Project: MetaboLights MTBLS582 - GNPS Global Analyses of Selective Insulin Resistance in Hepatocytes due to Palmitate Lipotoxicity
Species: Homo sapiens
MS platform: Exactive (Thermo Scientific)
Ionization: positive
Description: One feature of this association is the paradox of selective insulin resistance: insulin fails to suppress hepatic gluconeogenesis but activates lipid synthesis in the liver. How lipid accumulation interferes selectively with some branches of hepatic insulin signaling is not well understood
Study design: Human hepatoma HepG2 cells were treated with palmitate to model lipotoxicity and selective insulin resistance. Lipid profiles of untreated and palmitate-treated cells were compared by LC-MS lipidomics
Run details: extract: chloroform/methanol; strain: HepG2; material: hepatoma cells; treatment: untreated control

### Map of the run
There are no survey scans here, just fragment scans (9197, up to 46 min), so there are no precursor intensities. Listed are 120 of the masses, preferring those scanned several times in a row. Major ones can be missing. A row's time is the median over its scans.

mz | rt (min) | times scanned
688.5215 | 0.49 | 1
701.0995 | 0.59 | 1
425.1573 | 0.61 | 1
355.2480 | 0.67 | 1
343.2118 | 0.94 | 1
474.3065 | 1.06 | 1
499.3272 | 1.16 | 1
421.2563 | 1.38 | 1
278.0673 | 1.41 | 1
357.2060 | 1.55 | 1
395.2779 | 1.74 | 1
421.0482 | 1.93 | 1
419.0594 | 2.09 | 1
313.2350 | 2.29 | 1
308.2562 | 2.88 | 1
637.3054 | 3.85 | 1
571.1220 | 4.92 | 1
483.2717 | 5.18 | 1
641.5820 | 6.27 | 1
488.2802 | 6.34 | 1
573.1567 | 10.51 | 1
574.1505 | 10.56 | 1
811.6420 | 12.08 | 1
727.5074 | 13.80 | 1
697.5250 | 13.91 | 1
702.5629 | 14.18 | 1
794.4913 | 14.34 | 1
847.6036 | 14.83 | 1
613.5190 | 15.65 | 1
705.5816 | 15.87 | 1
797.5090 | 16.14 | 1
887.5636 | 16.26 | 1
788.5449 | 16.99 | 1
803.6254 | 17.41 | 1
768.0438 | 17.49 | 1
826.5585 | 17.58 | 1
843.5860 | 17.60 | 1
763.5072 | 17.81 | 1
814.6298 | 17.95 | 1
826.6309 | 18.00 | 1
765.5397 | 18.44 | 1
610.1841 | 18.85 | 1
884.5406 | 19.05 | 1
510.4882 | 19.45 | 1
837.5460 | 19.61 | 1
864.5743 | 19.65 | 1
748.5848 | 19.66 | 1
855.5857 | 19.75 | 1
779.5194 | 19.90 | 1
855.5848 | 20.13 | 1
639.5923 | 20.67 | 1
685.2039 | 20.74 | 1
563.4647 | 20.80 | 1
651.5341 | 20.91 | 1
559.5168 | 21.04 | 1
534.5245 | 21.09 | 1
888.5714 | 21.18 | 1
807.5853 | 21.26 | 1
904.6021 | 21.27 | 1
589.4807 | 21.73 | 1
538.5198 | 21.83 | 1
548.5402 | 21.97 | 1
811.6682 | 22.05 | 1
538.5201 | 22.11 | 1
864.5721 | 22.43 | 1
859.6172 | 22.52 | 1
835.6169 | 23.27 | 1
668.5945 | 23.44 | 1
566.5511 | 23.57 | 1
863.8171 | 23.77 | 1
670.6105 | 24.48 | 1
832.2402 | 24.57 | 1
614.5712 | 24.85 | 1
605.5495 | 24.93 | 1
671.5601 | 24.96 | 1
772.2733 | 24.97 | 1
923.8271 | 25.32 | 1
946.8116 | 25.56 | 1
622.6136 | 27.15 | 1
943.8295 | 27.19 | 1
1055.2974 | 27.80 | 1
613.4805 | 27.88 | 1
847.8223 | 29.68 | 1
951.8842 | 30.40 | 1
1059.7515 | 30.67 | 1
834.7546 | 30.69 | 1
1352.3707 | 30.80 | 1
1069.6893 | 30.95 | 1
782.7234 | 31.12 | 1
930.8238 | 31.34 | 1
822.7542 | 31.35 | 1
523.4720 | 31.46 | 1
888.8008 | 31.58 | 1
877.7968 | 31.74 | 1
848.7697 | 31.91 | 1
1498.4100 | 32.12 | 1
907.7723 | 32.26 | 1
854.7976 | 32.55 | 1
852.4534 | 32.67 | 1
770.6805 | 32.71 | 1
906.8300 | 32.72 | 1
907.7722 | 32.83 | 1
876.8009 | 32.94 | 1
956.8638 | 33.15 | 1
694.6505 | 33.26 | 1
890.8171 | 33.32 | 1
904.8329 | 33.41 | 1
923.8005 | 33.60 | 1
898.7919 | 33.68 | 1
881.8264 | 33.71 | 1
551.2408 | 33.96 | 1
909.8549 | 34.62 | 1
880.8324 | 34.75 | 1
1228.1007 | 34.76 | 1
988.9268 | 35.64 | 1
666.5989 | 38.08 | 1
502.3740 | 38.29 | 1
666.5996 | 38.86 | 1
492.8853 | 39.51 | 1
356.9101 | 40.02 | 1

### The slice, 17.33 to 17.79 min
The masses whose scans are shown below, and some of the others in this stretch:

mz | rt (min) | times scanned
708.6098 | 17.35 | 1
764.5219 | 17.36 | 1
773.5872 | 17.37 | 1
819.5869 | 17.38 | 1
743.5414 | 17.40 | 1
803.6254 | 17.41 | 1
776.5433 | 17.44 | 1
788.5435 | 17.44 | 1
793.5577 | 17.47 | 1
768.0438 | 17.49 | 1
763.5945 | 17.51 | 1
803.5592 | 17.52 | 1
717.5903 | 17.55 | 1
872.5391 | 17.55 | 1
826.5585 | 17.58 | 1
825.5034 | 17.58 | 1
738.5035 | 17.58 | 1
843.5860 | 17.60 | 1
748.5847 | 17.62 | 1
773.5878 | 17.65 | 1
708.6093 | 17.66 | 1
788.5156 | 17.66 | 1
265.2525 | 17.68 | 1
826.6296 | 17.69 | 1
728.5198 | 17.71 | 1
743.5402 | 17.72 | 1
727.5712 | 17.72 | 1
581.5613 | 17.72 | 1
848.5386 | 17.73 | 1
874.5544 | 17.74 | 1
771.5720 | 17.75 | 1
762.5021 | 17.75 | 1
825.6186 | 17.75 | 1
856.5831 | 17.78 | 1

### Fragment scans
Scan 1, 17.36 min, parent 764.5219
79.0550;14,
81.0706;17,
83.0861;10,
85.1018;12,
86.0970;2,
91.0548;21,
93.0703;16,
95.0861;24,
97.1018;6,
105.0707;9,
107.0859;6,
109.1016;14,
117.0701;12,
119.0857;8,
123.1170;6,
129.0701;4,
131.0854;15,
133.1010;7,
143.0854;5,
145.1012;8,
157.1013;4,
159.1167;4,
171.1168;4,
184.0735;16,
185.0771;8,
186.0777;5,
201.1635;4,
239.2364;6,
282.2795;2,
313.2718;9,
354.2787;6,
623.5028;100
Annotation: Composition C43H75NO8P+; not identified further. Class: Glycerophospholipids.
Assigned peaks:
79.0550: C6H7+
81.0706: C6H9+
83.0861: C6H11+
85.1018: C6H13+
91.0548: C7H7+
93.0703: C7H9+
95.0861: C7H11+
97.1018: C7H13+
105.0707: C8H9+
107.0859: C8H11+
109.1016: C8H13+
117.0701: C9H9+
119.0857: C9H11+
123.1170: C9H15+
129.0701: C10H9+
131.0854: C10H11+
133.1010: C10H13+
143.0854: C11H11+
145.1012: C11H13+
184.0735: C5H15NO4P+
354.2787: C17H41NO4P+

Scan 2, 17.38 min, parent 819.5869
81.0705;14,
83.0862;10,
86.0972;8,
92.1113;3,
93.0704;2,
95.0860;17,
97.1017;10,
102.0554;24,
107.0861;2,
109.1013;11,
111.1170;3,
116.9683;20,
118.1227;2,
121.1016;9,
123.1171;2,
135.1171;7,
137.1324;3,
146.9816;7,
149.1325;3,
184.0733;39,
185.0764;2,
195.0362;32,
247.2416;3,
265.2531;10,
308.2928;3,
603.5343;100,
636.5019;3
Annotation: By mass alone: 135.1171 C10H15+, 121.1016 C9H13+, 109.1013 C8H13+, 102.0554 C4H8NO2+, 97.1017 C7H13+, 95.0860 C7H11+, 86.0972 C5H12N+, 83.0862 C6H11+, 81.0705 C6H9+.

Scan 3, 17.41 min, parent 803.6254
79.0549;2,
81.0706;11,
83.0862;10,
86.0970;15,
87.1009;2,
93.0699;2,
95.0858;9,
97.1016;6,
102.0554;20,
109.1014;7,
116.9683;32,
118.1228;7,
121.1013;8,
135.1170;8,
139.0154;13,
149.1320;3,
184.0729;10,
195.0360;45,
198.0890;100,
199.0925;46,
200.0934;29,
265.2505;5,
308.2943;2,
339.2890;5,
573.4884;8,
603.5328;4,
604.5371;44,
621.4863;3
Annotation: By mass alone: 135.1170 C10H15+, 121.1013 C9H13+, 118.1228 C6H16NO+, 109.1014 C8H13+, 102.0554 C4H8NO2+, 97.1016 C7H13+, 95.0858 C7H11+, 86.0970 C5H12N+, 83.0862 C6H11+, 81.0706 C6H9+.

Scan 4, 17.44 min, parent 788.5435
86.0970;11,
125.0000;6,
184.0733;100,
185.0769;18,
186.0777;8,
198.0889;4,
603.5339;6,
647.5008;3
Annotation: Probably PS 36:2, C42H78NO10P, as [M+H]+.
Assigned peaks:
86.0970: C5H12N+
125.0000: C2H6O4P+
184.0733: C5H15NO4P+

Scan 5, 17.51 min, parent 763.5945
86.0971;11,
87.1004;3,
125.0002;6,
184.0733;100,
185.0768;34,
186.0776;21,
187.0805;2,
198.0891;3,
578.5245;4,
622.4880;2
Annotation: Best ion formula, uncertain: C41H84N2O8P+.
Assigned peaks:
86.0971: C5H12N+
125.0002: C2H6O4P+
184.0733: C5H15NO4P+

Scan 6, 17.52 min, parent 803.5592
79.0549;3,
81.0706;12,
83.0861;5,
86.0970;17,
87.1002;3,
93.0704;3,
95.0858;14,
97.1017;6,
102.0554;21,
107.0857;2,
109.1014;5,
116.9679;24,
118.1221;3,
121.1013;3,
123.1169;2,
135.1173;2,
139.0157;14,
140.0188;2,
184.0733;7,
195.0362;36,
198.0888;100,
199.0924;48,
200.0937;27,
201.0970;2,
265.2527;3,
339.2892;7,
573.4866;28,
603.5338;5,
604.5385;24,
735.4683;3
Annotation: By mass alone: 109.1014 C8H13+, 102.0554 C4H8NO2+, 97.1017 C7H13+, 95.0858 C7H11+, 86.0970 C5H12N+, 83.0861 C6H11+, 81.0706 C6H9+.

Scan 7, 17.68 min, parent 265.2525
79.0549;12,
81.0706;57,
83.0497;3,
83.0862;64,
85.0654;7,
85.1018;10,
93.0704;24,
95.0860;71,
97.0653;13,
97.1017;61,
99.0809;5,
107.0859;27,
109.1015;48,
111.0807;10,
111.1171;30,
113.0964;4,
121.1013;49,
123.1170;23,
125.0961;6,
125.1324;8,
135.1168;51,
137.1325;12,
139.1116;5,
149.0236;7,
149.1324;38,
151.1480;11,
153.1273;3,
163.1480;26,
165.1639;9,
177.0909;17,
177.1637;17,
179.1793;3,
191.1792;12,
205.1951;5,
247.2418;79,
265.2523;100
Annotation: Composition C18H33O+; not identified further.
Assigned peaks:
79.0549: C6H7+
81.0706: C6H9+
83.0862: C6H11+
85.0654: C5H9O+
85.1018: C6H13+
93.0704: C7H9+
95.0860: C7H11+
97.0653: C6H9O+
97.1017: C7H13+
99.0809: C6H11O+
107.0859: C8H11+
109.1015: C8H13+
111.0807: C7H11O+
111.1171: C8H15+
113.0964: C7H13O+
121.1013: C9H13+
123.1170: C9H15+
125.0961: C8H13O+
125.1324: C9H17+
135.1168: C10H15+
137.1325: C10H17+
139.1116: C9H15O+
149.1324: C11H17+
151.1480: C11H19+
153.1273: C10H17O+
163.1480: C12H19+
165.1639: C12H21+
177.1637: C13H21+
179.1793: C13H23+
191.1792: C14H23+
205.1951: C15H25+
265.2523: C18H33O+ (precursor)

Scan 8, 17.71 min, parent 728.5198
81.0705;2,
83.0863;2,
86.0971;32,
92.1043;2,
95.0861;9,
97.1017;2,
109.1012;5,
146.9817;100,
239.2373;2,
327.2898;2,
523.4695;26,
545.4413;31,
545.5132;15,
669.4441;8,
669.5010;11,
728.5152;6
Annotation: C38H76NNaO8P+; most likely C38H76NO8P as [M+Na]+. No structure assigned.
Assigned peaks:
86.0971: C5H12N+
95.0861: C7H11+
109.1012: C8H13+
146.9817: C2H5NaO4P+
728.5152: C38H76NNaO8P+ (precursor)

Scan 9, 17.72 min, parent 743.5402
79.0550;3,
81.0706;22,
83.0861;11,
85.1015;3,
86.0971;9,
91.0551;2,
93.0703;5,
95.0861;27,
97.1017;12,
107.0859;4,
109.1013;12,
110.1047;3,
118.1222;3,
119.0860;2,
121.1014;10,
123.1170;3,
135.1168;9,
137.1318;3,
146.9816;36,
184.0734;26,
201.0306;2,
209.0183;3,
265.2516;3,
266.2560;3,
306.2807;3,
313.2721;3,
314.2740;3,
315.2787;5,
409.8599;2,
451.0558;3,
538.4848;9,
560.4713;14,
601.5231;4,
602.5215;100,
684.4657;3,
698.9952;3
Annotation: By mass alone: 121.1014 C9H13+, 109.1013 C8H13+, 97.1017 C7H13+, 95.0861 C7H11+, 93.0703 C7H9+, 86.0971 C5H12N+, 83.0861 C6H11+, 81.0706 C6H9+.

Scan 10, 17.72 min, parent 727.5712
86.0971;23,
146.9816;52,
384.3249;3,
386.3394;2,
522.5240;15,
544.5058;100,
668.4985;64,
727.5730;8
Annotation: Composition C39H81N2NaO6P+; not identified further.

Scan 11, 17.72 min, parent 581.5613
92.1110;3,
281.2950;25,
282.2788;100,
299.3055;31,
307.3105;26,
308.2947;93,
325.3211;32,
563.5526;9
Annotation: C36H73N2O3+; most likely C36H72N2O3 as [M+H]+. No structure assigned.

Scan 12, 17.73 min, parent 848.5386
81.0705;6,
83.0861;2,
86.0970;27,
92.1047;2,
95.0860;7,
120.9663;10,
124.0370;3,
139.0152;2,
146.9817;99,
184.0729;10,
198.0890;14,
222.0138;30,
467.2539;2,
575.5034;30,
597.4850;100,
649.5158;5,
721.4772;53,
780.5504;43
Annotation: By mass alone: 95.0860 C7H11+, 86.0970 C5H12N+, 81.0705 C6H9+.

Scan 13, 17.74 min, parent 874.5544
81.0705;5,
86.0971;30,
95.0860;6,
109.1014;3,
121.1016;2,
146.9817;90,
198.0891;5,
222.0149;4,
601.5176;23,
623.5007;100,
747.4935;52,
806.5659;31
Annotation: By mass alone: 95.0860 C7H11+, 86.0971 C5H12N+, 81.0705 C6H9+.

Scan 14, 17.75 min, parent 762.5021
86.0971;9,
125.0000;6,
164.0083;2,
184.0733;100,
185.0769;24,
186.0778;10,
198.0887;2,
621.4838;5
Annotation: Best ion formula, uncertain: C41H74NNaO8P+.
Assigned peaks:
86.0971: C5H12N+

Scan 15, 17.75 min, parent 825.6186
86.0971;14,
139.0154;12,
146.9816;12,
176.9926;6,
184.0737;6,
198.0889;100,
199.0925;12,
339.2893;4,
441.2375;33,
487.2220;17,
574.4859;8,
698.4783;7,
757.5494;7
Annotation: Best ion formula, uncertain: C47H87NO8P+.

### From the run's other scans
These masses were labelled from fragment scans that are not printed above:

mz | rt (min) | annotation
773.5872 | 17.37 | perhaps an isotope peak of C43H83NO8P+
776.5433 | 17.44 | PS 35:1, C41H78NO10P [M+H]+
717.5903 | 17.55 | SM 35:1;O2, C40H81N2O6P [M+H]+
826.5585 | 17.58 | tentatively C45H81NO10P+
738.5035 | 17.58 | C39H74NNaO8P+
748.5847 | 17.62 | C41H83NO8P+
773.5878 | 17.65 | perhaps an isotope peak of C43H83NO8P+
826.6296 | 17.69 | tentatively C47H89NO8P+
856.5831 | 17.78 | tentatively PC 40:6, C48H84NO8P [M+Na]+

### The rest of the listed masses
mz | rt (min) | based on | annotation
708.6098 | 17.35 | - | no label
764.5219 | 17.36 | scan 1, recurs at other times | C43H75NO8P+ (perhaps background, or a peak's tail)
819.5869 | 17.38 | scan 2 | no label
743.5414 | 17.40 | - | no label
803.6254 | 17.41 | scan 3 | no label
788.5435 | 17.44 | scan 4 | likely PS 36:2, C42H78NO10P [M+H]+
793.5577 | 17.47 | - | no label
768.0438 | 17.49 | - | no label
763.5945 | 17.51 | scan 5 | tentatively C41H84N2O8P+
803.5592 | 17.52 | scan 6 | no label
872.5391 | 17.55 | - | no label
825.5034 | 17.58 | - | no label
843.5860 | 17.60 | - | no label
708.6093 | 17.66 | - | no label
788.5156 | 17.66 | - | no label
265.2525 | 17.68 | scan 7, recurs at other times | C18H33O+ (perhaps background, or a peak's tail)
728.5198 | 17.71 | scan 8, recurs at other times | probably C38H76NO8P [M+Na]+ (perhaps background, or a peak's tail)
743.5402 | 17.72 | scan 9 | no label
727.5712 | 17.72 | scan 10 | probably C39H81N2NaO6P+
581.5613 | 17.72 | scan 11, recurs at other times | probably C36H72N2O3 [M+H]+ (perhaps background, or a peak's tail)
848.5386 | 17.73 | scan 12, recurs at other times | no label (perhaps background, or a peak's tail)
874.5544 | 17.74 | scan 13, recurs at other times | no label (perhaps background, or a peak's tail)
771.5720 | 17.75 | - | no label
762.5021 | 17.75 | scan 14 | tentatively C41H74NNaO8P+
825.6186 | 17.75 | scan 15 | perhaps an isotope peak of C47H87NO8P+